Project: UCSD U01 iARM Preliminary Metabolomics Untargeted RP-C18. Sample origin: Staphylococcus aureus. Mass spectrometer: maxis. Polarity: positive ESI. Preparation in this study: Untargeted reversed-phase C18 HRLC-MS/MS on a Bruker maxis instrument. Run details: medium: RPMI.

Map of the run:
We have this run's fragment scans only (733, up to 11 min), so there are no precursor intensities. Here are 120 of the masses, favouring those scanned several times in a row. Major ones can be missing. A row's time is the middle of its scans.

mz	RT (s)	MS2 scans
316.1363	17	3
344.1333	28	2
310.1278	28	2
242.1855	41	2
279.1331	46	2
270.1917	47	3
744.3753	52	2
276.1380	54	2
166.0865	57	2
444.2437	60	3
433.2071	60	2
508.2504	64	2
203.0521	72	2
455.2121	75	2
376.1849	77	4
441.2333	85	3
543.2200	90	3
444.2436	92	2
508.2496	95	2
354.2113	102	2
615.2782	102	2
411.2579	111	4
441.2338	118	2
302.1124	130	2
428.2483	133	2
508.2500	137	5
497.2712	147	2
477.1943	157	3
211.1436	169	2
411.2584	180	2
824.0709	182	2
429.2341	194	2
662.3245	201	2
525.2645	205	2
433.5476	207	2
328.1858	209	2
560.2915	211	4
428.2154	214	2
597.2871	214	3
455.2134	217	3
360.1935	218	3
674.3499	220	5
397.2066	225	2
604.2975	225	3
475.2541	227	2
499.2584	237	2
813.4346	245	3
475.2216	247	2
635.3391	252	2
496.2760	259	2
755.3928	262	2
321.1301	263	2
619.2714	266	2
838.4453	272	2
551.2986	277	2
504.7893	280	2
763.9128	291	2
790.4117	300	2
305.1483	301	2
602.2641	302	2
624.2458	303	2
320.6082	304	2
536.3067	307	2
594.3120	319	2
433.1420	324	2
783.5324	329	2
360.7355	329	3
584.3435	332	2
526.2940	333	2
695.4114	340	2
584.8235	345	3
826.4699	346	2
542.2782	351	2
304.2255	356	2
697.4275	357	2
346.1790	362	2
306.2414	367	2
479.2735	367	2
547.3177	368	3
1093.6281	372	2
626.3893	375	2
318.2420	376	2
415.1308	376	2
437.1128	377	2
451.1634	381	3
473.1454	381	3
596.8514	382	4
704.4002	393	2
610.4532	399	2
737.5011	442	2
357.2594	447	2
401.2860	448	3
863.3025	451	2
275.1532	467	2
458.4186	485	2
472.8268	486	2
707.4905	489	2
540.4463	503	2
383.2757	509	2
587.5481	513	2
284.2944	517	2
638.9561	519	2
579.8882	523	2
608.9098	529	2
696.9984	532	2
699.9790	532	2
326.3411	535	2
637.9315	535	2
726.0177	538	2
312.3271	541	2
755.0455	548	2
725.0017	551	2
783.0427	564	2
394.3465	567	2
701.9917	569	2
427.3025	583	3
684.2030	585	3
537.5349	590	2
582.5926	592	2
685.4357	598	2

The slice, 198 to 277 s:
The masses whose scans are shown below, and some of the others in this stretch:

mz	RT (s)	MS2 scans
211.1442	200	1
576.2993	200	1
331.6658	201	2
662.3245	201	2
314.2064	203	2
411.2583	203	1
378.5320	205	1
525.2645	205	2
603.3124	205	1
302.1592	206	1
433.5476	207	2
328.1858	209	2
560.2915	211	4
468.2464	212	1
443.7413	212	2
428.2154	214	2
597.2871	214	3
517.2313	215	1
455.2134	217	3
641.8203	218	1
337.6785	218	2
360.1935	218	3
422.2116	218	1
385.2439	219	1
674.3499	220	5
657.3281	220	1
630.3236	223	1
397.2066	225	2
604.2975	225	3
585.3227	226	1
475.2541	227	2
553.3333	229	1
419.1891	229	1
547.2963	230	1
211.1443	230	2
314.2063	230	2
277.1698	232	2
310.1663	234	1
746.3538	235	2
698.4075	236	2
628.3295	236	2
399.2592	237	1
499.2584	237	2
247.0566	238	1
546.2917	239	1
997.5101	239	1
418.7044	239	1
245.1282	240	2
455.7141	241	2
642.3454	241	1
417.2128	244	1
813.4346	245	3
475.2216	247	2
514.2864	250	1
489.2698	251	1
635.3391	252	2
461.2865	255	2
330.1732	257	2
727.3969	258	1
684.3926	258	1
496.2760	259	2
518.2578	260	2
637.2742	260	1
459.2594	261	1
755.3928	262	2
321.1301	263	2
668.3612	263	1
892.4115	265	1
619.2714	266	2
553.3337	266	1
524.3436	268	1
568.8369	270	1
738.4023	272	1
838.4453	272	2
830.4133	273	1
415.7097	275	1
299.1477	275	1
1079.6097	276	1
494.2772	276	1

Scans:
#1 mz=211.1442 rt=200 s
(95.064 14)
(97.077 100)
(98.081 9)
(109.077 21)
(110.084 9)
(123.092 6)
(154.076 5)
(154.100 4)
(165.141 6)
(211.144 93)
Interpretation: Ion C11H19N2O2+, likely [M+H]+ of C11H18N2O2; structure open.
Assigned peaks: 211.144 precursor; 165.141 C10H17N2+ (loss of CH2O2); 123.092 C7H11N2+ (loss of C4H8O2); 109.077 C6H9N2+ (loss of C5H10O2); 97.077 C5H9N2+ (loss of C6H10O2)
Ranked candidates for C11H18N2O2 [M+H]+: 3-ethyl-4-[(3-methylimidazol-4-yl)methyl]oxolan-2-ol, CCC1C(Cc2cncn2C)COC1O 0.14; other 0.86

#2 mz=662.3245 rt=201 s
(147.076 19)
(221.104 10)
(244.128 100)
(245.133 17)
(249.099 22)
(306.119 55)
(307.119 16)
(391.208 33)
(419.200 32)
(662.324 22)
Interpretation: Ion C29H44N9O9+, likely [M+H]+ of C29H43N9O9; structure open. Likely class: Polypeptides.
Ranked candidates for C29H43N9O9 [M+H]+: CC(C)CC(NC(=O)CNC(=O)C(Cc1cnc[nH]1)NC(=O)C1CCC(=O)N1)C(=O)N1CCCC1C(=O)NC(CCC(N)=O)C(=O)O (in silico) 0.12; CCC(C)C(NC(=O)CNC(=O)C(Cc1cnc[nH]1)NC(=O)C1CCC(=O)N1)C(=O)N1CCCC1C(=O)NC(CCC(N)=O)C(=O)O (in silico) 0.09; other 0.79

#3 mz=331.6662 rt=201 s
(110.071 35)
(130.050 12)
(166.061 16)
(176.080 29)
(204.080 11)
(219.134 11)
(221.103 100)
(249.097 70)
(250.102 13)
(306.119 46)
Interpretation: No annotation.

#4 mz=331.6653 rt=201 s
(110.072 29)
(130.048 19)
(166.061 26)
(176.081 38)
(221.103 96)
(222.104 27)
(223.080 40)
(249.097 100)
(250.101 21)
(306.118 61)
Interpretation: Unassigned.

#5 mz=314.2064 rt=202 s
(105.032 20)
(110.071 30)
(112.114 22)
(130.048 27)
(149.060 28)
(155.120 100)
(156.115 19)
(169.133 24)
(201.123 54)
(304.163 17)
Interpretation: Ion formula C15H28N3O4+; adduct and structure open. Likely class: Carboxylic acids and derivatives. A better scan would help confirm this.
Assigned peaks: 201.123 C9H17N2O3+ (loss of C6H11NO); 169.133 C9H17N2O+ (loss of C6H11NO3); 155.120 C8H15N2O+ (loss of C7H13NO3); 149.060 C9H9O2+; 112.114 C7H14N+; 110.071 C5H8N3+

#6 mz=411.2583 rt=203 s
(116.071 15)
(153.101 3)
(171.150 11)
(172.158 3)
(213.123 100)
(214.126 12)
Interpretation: [M+H]+ of C20H34N4O5; probably CC(C)C(N)C(=O)NC(C(=O)N1CCCC1C(=O)N1CCCC1C(=O)O)C(C)C or a near isomer. Likely class: Polypeptides.
Assigned peaks: 171.150 C9H19N2O+; 116.071 C5H10NO2+

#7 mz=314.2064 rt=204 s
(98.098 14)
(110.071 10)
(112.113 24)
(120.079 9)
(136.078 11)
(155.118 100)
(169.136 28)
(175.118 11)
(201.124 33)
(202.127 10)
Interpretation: Best ion formula, uncertain: C15H28N3O4+.
Assigned peaks: 201.124 C9H17N2O3+ (loss of C6H11NO); 169.136 C9H17N2O+ (loss of C6H11NO3); 155.118 C8H15N2O+ (loss of C7H13NO3); 112.113 C7H14N+; 110.071 C5H8N3+; 98.098 C6H12N+

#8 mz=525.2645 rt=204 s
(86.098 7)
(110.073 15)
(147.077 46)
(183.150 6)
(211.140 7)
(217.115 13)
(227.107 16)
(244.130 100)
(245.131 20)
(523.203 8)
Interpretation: Ion C23H37N6O8+, likely [M+H]+ of C23H36N6O8; structure open. Likely class: Polypeptides.
Assigned peaks: 244.130 C10H18N3O4+; 211.140 C6H19N4O4+; 183.150 C10H19N2O+; 147.077 C5H11N2O3+; 86.098 C5H12N+
Ranked candidates for C23H36N6O8 [M+H]+: CC(C)CC(NC(=O)CNC(=O)C1CCC(=O)N1)C(=O)N1CCCC1C(=O)NC(CCC(N)=O)C(=O)O (in silico) 0.06; CCC(C)C(NC(=O)CNC(=O)C1CCC(=O)N1)C(=O)N1CCCC1C(=O)NC(CCC(N)=O)C(=O)O (in silico) 0.04; other 0.90

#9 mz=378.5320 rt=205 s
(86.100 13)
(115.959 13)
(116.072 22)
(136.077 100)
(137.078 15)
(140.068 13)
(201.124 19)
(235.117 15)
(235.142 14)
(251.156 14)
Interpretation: Small ions: 116.072 C5H10NO2+.

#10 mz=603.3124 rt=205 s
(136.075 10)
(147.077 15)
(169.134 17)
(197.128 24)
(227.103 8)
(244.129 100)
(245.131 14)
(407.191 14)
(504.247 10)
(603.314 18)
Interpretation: [M+H]+ of C29H42N6O8; probably CC(C)C(N)C(=O)N1CCCC1C(=O)NC(Cc1ccc(O)cc1)C(=O)N1CCCC1C(=O)NC(CCC(N)=O)C(=O)O or a near isomer. Likely class: Polypeptides.
Assigned peaks: 603.314 precursor; 504.247 C24H34N5O7+ (loss of C5H9NO); 197.128 C10H17N2O2+; 169.134 C9H17N2O+; 147.077 C5H11N2O3+; 136.075 C8H10NO+

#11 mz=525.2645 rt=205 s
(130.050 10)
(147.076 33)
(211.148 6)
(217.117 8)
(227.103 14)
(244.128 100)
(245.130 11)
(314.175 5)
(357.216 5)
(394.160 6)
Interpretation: Ion C23H37N6O8+, likely [M+H]+ of C23H36N6O8; structure open. Likely class: Polypeptides.
Assigned peaks: 394.160 C18H24N3O7+ (loss of C5H13N3O); 211.148 C16H19+; 147.076 C5H11N2O3+; 130.050 C5H8NO3+
Ranked candidates for C23H36N6O8 [M+H]+: CC(C)CC(NC(=O)CNC(=O)C1CCC(=O)N1)C(=O)N1CCCC1C(=O)NC(CCC(N)=O)C(=O)O (in silico) 0.06; CCC(C)C(NC(=O)CNC(=O)C1CCC(=O)N1)C(=O)N1CCCC1C(=O)NC(CCC(N)=O)C(=O)O (in silico) 0.04; other 0.90

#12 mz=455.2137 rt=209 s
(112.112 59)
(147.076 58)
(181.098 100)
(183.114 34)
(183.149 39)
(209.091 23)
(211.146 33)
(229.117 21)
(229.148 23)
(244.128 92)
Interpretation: Best ion formula, uncertain: C20H31N4O8+. The call may need more than this one scan.
Assigned peaks: 244.128 C10H18N3O4+; 211.146 C11H19N2O2+; 209.091 C10H13N2O3+; 183.149 C10H19N2O+; 183.114 C9H15N2O2+; 181.098 C9H13N2O2+; 147.076 C5H11N2O3+; 112.112 C7H14N+

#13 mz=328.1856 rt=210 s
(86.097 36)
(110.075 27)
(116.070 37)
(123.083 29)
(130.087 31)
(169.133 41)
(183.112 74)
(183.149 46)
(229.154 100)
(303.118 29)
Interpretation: Tentative formulas, best first: C15H26N3O5+ 0.19. Small ions: 116.070 C5H10NO2+, 86.097 C5H12N+. Commonly read as 86.097 (leucine or isoleucine immonium), though other structures fit.

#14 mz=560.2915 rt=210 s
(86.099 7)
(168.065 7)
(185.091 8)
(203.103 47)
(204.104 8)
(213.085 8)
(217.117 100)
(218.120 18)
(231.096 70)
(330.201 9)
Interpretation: Ion C24H42N5O10+, likely [M+H]+ of C24H41N5O10; structure open. Likely class: Polypeptides.
Assigned peaks: 213.085 C4H13N4O6+; 203.103 C8H15N2O4+
Ranked candidates for C24H41N5O10 [M+H]+: CCC(C)C(NC(=O)C(CCC(=O)O)NC(=O)C(N)C(C)O)C(=O)N1CCCC1C(=O)NC(C(=O)O)C(C)O (in silico) 0.10; CC(C)CC(NC(=O)C(CCC(=O)O)NC(=O)C(N)C(C)O)C(=O)N1CCCC1C(=O)NC(C(=O)O)C(C)O (in silico) 0.05; other 0.85

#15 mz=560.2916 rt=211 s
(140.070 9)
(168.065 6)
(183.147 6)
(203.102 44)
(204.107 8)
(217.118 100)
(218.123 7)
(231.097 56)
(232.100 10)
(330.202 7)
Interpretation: Ion C24H42N5O10+, likely [M+H]+ of C24H41N5O10; structure open. Likely class: Polypeptides.
Assigned peaks: 217.118 C9H17N2O4+; 168.065 C8H10NO3+
Ranked candidates for C24H41N5O10 [M+H]+: CCC(C)C(NC(=O)C(CCC(=O)O)NC(=O)C(N)C(C)O)C(=O)N1CCCC1C(=O)NC(C(=O)O)C(C)O (in silico) 0.12; CC(C)CC(NC(=O)C(CCC(=O)O)NC(=O)C(N)C(C)O)C(=O)N1CCCC1C(=O)NC(C(=O)O)C(C)O (in silico) 0.07; other 0.81

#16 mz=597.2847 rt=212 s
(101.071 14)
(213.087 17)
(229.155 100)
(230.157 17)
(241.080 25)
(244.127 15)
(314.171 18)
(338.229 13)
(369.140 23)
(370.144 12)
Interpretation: Small ions: 101.071 C4H9N2O+.

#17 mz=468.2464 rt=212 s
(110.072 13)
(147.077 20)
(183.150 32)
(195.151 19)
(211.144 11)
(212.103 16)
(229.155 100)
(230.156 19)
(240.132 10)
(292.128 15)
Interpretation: Unassigned.

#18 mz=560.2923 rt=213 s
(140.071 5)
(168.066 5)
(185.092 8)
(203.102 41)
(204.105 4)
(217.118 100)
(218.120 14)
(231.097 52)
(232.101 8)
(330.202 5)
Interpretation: Ion C24H42N5O10+, likely [M+H]+ of C24H41N5O10; structure open. Likely class: Polypeptides.
Assigned peaks: 217.118 C9H17N2O4+; 203.102 C8H15N2O4+; 168.066 C8H10NO3+; 140.071 C7H10NO2+
Ranked candidates for C24H41N5O10 [M+H]+: CCC(C)C(NC(=O)C(CCC(=O)O)NC(=O)C(N)C(C)O)C(=O)N1CCCC1C(=O)NC(C(=O)O)C(C)O (in silico) 0.12; CC(C)CC(NC(=O)C(CCC(=O)O)NC(=O)C(N)C(C)O)C(=O)N1CCCC1C(=O)NC(C(=O)O)C(C)O (in silico) 0.07; other 0.81

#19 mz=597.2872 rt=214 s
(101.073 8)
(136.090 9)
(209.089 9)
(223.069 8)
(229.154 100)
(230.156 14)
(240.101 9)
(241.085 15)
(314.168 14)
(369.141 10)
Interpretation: Ion C26H41N6O10+, likely [M+H]+ of C26H40N6O10; structure open. A better scan would help confirm this.
Assigned peaks: 229.154 C11H21N2O3+; 223.069 C5H11N4O6+; 209.089 C5H13N4O5+; 101.073 C4H9N2O+

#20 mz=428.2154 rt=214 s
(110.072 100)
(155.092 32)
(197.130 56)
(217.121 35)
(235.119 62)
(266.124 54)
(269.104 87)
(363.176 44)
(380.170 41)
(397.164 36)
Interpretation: Unknown.

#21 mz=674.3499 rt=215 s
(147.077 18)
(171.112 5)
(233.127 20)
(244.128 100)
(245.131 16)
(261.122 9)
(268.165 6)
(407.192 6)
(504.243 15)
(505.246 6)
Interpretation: Ion C32H48N7O9+, likely [M+H]+ of C32H47N7O9; structure open.
Assigned peaks: 147.077 C5H11N2O3+
Ranked candidates for C32H47N7O9 [M+H]+: CC(N)C(=O)NC(C(=O)N1CCCC1C(=O)NC(Cc1ccc(O)cc1)C(=O)N1CCCC1C(=O)NC(CCC(N)=O)C(=O)O)C(C)C 0.51; other 0.49

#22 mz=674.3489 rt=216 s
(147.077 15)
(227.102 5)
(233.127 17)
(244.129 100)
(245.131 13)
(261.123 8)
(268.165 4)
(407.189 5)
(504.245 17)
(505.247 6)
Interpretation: [M+H]+ of C32H47N7O9; a weak lead is CC(N)C(=O)NC(C(=O)N1CCCC1C(=O)NC(Cc1ccc(O)cc1)C(=O)N1CCCC1C(=O)NC(CCC(N)=O)C(=O)O)C(C)C or something close to it.
Assigned peaks: 147.077 C5H11N2O3+

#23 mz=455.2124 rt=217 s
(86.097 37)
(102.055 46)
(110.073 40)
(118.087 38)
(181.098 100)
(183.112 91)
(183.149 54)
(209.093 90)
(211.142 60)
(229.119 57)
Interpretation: Ion C20H31N4O8+, likely [M+H-H2O]+ of C20H32N4O9; structure open. A better scan would help confirm this.
Assigned peaks: 229.119 C10H17N2O4+; 211.142 C6H19N4O4+; 209.093 C10H13N2O3+; 183.149 C10H19N2O+; 183.112 C9H15N2O2+; 181.098 C9H13N2O2+; 118.087 C5H12NO2+; 102.055 C4H8NO2+; 86.097 C5H12N+
Ranked candidates for C20H32N4O9 [M+H-H2O]+: CC(C)C(NC(=O)C(CCC(=O)O)NC(=O)C1CCCN1C(=O)C(N)CCC(=O)O)C(=O)O (in silico) 0.13; other 0.87

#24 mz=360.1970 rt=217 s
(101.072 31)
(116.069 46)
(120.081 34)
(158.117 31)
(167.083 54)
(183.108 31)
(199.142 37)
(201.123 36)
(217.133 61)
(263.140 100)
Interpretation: Best ion formula, uncertain: C16H30N3O4S+. The call may need more than this one scan.
Assigned peaks: 263.140 C14H19N2O3+; 217.133 C13H17N2O+; 201.123 C9H17N2O3+ (loss of C7H13NOS); 167.083 C8H11N2O2+ (loss of C8H19NO2S); 158.117 C8H16NO2+; 120.081 C8H10N+; 101.072 C4H9N2O+

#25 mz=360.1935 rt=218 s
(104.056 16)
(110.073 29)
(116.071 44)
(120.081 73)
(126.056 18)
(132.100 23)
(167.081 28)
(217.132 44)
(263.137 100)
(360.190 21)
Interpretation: Best ion formula, uncertain: C16H30N3O4S+. A better scan would help confirm this.
Assigned peaks: 167.081 C8H11N2O2+ (loss of C8H19NO2S); 126.056 C6H8NO2+; 120.081 C8H10N+; 116.071 C5H10NO2+; 110.073 C5H8N3+
Ranked candidates for C16H29N3O4S [M+H]+: Met-Pro-Ile, CCC(C)C(NC(=O)C1CCCN1C(=O)C(N)CCSC)C(=O)O 0.16; Met-Pro-Leu, CSCCC(N)C(=O)N1CCCC1C(=O)NC(CC(C)C)C(=O)O 0.13; other 0.71

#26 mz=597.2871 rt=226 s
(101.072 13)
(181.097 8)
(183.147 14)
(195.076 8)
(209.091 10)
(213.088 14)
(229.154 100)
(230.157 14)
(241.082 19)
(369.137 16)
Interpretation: Ion C26H41N6O10+, likely [M+H]+ of C26H40N6O10; structure open.
Assigned peaks: 369.137 C10H21N6O9+; 229.154 C11H21N2O3+; 195.076 C9H11N2O3+; 181.097 C9H13N2O2+; 101.072 C4H9N2O+

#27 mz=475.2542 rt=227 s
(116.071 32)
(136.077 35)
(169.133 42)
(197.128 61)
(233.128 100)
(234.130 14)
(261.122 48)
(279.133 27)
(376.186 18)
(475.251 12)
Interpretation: Ion C24H35N4O6+, likely [M+H]+ of C24H34N4O6; structure open. Likely class: Polypeptides.
Assigned peaks: 376.186 C19H26N3O5+ (loss of C5H9NO); 197.128 C10H17N2O2+; 169.133 C9H17N2O+; 136.077 C8H10NO+; 116.071 C5H10NO2+
Ranked candidates for C24H34N4O6 [M+H]+: CC(C)C(N)C(=O)N1CCCC1C(=O)NC(Cc1ccc(O)cc1)C(=O)N1CCCC1C(=O)O (in silico) 0.23; other 0.77

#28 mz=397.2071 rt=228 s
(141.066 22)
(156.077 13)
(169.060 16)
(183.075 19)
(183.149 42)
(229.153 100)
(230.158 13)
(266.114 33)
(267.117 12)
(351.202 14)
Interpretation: Ion C18H29N4O6+, likely [M+H]+ of C18H28N4O6; structure open. Likely class: Polypeptides.
Assigned peaks: 351.202 C17H27N4O4+ (loss of CH2O2); 266.114 C12H16N3O4+ (loss of C6H13NO2); 229.153 C11H21N2O3+ (loss of C7H8N2O3); 183.149 C10H19N2O+; 183.075 C8H11N2O3+; 169.060 C7H9N2O3+; 156.077 C6H10N3O2+; 141.066 C6H9N2O2+
Ranked candidates for C18H28N4O6 [M+H]+: CCC(C)C(NC(=O)C1CCCN1C(=O)CNC(=O)C1CCC(=O)N1)C(=O)O (in silico) 0.12; CC(C)CC(NC(=O)C1CCCN1C(=O)CNC(=O)C1CCC(=O)N1)C(=O)O (in silico) 0.06; other 0.82

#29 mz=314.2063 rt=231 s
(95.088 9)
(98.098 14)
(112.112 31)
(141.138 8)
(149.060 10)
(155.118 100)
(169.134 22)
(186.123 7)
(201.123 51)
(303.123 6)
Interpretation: Ion formula C15H28N3O4+; adduct and structure open. Likely class: Carboxylic acids and derivatives.
Assigned peaks: 201.123 C9H17N2O3+ (loss of C6H11NO); 186.123 C8H16N3O2+ (loss of C7H12O2); 169.134 C9H17N2O+ (loss of C6H11NO3); 155.118 C8H15N2O+ (loss of C7H13NO3); 149.060 C9H9O2+; 141.138 C8H17N2+ (loss of C7H11NO4); 112.112 C7H14N+; 98.098 C6H12N+; 95.088 C7H11+

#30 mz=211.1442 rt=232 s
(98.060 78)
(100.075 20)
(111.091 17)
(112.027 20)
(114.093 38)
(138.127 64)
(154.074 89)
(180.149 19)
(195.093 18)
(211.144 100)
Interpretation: Best ion formula, uncertain: C11H19N2O2+. May be an in-source fragment.
Assigned peaks: 211.144 precursor; 138.127 C9H16N+ (loss of C2H3NO2); 114.093 C6H12NO+ (loss of C5H7NO); 111.091 C6H11N2+ (loss of C5H8O2); 100.075 C5H10NO+ (loss of C6H9NO); 98.060 C5H8NO+ (loss of C6H11NO)

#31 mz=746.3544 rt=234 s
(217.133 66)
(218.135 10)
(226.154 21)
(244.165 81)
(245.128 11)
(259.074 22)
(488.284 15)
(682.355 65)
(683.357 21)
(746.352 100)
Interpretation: Ion C35H52N7O9S+, likely [M+H]+ of C35H51N7O9S; structure open. Likely class: Polypeptides.
Assigned peaks: 746.352 precursor; 244.165 C11H22N3O3+
Ranked candidates for C35H51N7O9S [M+H]+: CS(=O)CCC(NC(=O)C1CCC(=O)N1)C(=O)N1CCCC1C(=O)NC(Cc1ccccc1)C(=O)N1CCCC1C(=O)NC(CCCCN)C(=O)O (in silico) 0.20; other 0.80

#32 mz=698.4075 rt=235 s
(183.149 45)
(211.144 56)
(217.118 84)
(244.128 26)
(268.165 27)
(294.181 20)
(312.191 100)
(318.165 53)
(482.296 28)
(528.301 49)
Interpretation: Ion C32H56N7O10+, likely [M+H]+ of C32H55N7O10; structure open. Likely class: Polypeptides.
Assigned peaks: 211.144 C11H19N2O2+; 183.149 C10H19N2O+

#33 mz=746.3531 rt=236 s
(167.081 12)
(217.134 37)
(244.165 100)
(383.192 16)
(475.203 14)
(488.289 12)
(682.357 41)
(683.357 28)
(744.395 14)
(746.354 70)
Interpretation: Best ion formula, uncertain: C35H52N7O9S+. A better scan would help confirm this.
Assigned peaks: 746.354 precursor; 244.165 C11H22N3O3+; 217.134 C13H17N2O+; 167.081 C8H11N2O2+
Ranked candidates for C35H51N7O9S [M+H]+: CS(=O)CCC(NC(=O)C1CCC(=O)N1)C(=O)N1CCCC1C(=O)NC(Cc1ccccc1)C(=O)N1CCCC1C(=O)NC(CCCCN)C(=O)O (in silico) 0.12; other 0.88

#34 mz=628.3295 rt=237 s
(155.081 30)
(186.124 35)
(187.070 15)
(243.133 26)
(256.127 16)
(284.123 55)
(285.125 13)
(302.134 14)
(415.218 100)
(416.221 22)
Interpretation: Ion C27H46N7O10+, likely [M+H]+ of C27H45N7O10; structure open.
Assigned peaks: 186.124 C8H16N3O2+; 155.081 C7H11N2O2+
Ranked candidates for C27H45N7O10 [M+H]+: CCC(C)C(NC(=O)C(CCC(=O)O)NC(=O)CNC(=O)C1CCCN1C(=O)C(NC(=O)C(N)CC(N)=O)C(C)C)C(=O)O (in silico) 0.08; CC(C)CC(NC(=O)C(CCC(=O)O)NC(=O)CNC(=O)C1CCCN1C(=O)C(NC(=O)C(N)CC(N)=O)C(C)C)C(=O)O (in silico) 0.03; other 0.89

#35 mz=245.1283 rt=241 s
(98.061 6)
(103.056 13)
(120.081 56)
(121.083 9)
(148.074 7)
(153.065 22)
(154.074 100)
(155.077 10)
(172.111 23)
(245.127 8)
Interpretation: Ion formula C14H17N2O2+; adduct and structure open. Likely class: Carboxylic acids and derivatives.
Assigned peaks: 245.127 precursor; 172.111 C12H14N+ (loss of C2H3NO2); 153.065 C7H9N2O2+ (loss of C7H8); 120.081 C8H10N+ (loss of C6H7NO2); 103.056 C8H7+ (loss of C6H10N2O2); 98.061 C5H8NO+ (loss of C9H9NO)

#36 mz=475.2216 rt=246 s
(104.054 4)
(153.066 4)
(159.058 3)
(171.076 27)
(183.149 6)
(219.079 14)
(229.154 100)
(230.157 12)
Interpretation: Ion formula C20H35N4O7S+; adduct and structure open.
Assigned peaks: 229.154 C11H21N2O3+; 183.149 C10H19N2O+; 171.076 C7H11N2O3+; 153.066 C7H9N2O2+

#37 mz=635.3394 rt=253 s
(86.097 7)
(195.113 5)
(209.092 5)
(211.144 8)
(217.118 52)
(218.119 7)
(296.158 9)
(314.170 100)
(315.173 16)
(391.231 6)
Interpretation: Ion C30H47N6O9+, likely [M+H]+ of C30H46N6O9; structure open. Likely class: Polypeptides.
Assigned peaks: 296.158 C9H22N5O6+; 211.144 C11H19N2O2+; 209.092 C10H13N2O3+; 195.113 C10H15N2O2+; 86.097 C5H12N+
Ranked candidates for C30H46N6O9 [M+H]+: CC(C)CC(NC(=O)C1CCCN1C(=O)C1CCC(=O)N1)C(=O)N1CCCC1C(=O)N1CCCC1C(=O)NC(C(=O)O)C(C)O (in silico) 0.13; CCC(C)C(NC(=O)C1CCCN1C(=O)C1CCC(=O)N1)C(=O)N1CCCC1C(=O)N1CCCC1C(=O)NC(C(=O)O)C(C)O (in silico) 0.03; other 0.84

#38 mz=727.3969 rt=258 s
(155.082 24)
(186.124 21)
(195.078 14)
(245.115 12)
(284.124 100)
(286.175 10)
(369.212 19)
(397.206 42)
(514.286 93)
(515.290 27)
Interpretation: Best ion formula, uncertain: C32H55N8O11+.
Assigned peaks: 195.078 C9H11N2O3+; 186.124 C8H16N3O2+; 155.082 C7H11N2O2+

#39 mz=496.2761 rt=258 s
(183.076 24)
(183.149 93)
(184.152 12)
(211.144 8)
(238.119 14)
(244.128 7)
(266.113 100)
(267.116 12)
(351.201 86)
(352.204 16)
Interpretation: Ion C23H38N5O7+, likely [M+H]+ of C23H37N5O7; structure open. Likely class: Polypeptides.
Assigned peaks: 238.119 C11H16N3O3+; 211.144 C11H19N2O2+; 183.149 C10H19N2O+; 183.076 C8H11N2O3+
Ranked candidates for C23H37N5O7 [M+H]+: CCC(C)C(NC(=O)C1CCCN1C(=O)CNC(=O)C1CCC(=O)N1)C(=O)NC(C(=O)O)C(C)C (in silico) 0.15; CC(C)CC(NC(=O)C1CCCN1C(=O)CNC(=O)C1CCC(=O)N1)C(=O)NC(C(=O)O)C(C)C (in silico) 0.04; other 0.81

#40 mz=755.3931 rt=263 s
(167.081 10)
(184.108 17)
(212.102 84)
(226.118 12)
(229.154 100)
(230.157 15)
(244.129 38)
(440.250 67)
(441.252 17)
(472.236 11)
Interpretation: Ion C33H55N8O12+, likely [M+H]+ of C33H54N8O12; structure open.
Assigned peaks: 184.108 C8H14N3O2+

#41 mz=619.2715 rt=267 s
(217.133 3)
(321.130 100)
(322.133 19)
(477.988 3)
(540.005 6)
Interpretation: Ion formula C30H44NaO12+; adduct and structure open.

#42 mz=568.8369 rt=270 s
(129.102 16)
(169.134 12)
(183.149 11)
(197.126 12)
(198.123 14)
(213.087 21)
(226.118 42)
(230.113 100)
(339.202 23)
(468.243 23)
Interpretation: No annotation.

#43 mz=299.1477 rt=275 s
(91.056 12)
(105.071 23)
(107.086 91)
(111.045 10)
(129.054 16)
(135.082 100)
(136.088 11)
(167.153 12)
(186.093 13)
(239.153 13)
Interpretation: Ion C15H23O6+, likely [M+H]+ of C15H22O6; structure open. A better scan would help confirm this.
Assigned peaks: 135.082 C9H11O+ (loss of C6H12O5); 129.054 C6H9O3+ (loss of C9H14O3); 111.045 C6H7O2+ (loss of C9H16O4); 107.086 C8H11+ (loss of C7H12O6); 105.071 C8H9+ (loss of C7H14O6); 91.056 C7H7+
Ranked candidates for C15H22O6 [M+H]+: Cc1ccc(C2OCC(O)C(C(O)C(O)CO)O2)cc1C 0.14; Cc1ccc(C2OC(CO)C(O)C(C(O)CO)O2)cc1C 0.07; Cc1ccc(C2OCC(O)C(C(O)C(O)CO)O2)c(C)c1 0.05; other 0.74

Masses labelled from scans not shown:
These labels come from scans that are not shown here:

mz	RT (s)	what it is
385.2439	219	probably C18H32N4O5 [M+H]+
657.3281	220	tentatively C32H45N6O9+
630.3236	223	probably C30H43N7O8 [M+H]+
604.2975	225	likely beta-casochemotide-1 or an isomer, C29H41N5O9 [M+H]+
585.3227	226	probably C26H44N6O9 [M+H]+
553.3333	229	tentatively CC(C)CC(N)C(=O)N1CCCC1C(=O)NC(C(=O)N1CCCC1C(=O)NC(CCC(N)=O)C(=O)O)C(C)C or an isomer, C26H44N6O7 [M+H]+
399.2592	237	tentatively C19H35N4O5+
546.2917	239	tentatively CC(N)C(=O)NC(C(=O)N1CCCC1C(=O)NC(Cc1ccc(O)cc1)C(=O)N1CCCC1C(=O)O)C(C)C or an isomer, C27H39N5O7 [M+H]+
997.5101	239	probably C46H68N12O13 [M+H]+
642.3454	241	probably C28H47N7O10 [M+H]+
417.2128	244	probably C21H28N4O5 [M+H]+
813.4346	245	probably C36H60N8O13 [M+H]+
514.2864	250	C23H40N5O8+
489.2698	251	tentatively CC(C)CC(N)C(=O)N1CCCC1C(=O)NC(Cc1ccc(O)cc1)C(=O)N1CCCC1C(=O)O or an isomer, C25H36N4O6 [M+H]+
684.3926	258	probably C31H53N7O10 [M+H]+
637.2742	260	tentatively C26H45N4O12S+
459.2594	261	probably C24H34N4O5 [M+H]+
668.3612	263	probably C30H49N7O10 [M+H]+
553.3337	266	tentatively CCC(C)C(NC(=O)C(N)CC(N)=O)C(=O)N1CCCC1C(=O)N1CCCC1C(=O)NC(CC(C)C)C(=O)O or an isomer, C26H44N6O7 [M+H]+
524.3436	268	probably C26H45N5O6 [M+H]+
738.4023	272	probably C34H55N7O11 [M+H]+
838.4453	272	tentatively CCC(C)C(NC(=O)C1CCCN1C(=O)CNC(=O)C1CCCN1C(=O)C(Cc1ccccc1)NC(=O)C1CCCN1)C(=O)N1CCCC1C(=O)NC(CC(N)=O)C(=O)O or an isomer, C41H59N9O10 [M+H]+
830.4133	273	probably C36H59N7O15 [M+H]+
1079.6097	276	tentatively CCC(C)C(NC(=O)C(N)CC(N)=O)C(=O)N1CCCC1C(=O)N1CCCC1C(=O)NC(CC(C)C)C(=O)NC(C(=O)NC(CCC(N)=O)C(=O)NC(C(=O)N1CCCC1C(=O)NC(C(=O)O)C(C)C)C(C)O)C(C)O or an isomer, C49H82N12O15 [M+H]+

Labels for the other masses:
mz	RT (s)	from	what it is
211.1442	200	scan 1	probably C11H18N2O2 [M+H]+
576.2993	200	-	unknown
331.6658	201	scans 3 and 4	unknown
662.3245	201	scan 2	probably C29H43N9O9 [M+H]+
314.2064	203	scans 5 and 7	probably C15H28N3O4+
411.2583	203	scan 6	likely CC(C)C(N)C(=O)NC(C(=O)N1CCCC1C(=O)N1CCCC1C(=O)O)C(C)C or an isomer, C20H34N4O5 [M+H]+
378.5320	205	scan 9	unknown
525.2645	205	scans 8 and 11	probably C23H36N6O8 [M+H]+
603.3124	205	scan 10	likely CC(C)C(N)C(=O)N1CCCC1C(=O)NC(Cc1ccc(O)cc1)C(=O)N1CCCC1C(=O)NC(CCC(N)=O)C(=O)O or an isomer, C29H42N6O8 [M+H]+
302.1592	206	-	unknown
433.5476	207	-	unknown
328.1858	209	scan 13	unknown
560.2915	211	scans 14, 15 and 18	probably C24H41N5O10 [M+H]+
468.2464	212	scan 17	unknown
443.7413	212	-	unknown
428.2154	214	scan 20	unknown
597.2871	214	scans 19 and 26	probably C26H40N6O10 [M+H]+
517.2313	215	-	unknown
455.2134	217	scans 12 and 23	probably C20H32N4O9 [M+H-H2O]+
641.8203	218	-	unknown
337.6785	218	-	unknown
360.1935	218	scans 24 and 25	tentatively C16H30N3O4S+
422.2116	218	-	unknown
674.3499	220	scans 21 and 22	tentatively CC(N)C(=O)NC(C(=O)N1CCCC1C(=O)NC(Cc1ccc(O)cc1)C(=O)N1CCCC1C(=O)NC(CCC(N)=O)C(=O)O)C(C)C or an isomer, C32H47N7O9 [M+H]+
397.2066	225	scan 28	probably C18H28N4O6 [M+H]+
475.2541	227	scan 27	probably C24H34N4O6 [M+H]+
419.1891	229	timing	probably [M+Na]+ of the molecule that gives 397.2066 (C18H28N4O6)
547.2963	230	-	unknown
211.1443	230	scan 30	tentatively C11H19N2O2+
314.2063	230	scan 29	C15H28N3O4+
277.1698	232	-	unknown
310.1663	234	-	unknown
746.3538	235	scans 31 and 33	probably C35H51N7O9S [M+H]+
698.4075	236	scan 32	probably C32H55N7O10 [M+H]+
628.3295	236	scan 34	probably C27H45N7O10 [M+H]+
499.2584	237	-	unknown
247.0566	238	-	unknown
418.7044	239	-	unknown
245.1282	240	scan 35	C14H17N2O2+
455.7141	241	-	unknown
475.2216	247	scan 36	C20H35N4O7S+
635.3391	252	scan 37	probably C30H46N6O9 [M+H]+
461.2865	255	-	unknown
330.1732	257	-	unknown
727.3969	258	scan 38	tentatively C32H55N8O11+
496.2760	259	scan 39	probably C23H37N5O7 [M+H]+
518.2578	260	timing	probably [M+Na]+ of the molecule that gives 496.2760 (C23H37N5O7)
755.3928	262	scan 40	probably C33H54N8O12 [M+H]+
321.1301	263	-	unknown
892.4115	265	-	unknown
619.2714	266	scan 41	C30H44NaO12+
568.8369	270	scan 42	unknown
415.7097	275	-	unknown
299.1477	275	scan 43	probably C15H22O6 [M+H]+
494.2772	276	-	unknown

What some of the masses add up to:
- At 225 s, 2 masses probably come from one molecule, C18H28N4O6: 397.2066 [M+H]+ and 419.1891 [M+Na]+.
- At 259 s, 2 masses probably come from one molecule, C23H37N5O7: 496.2760 [M+H]+ and 518.2578 [M+Na]+.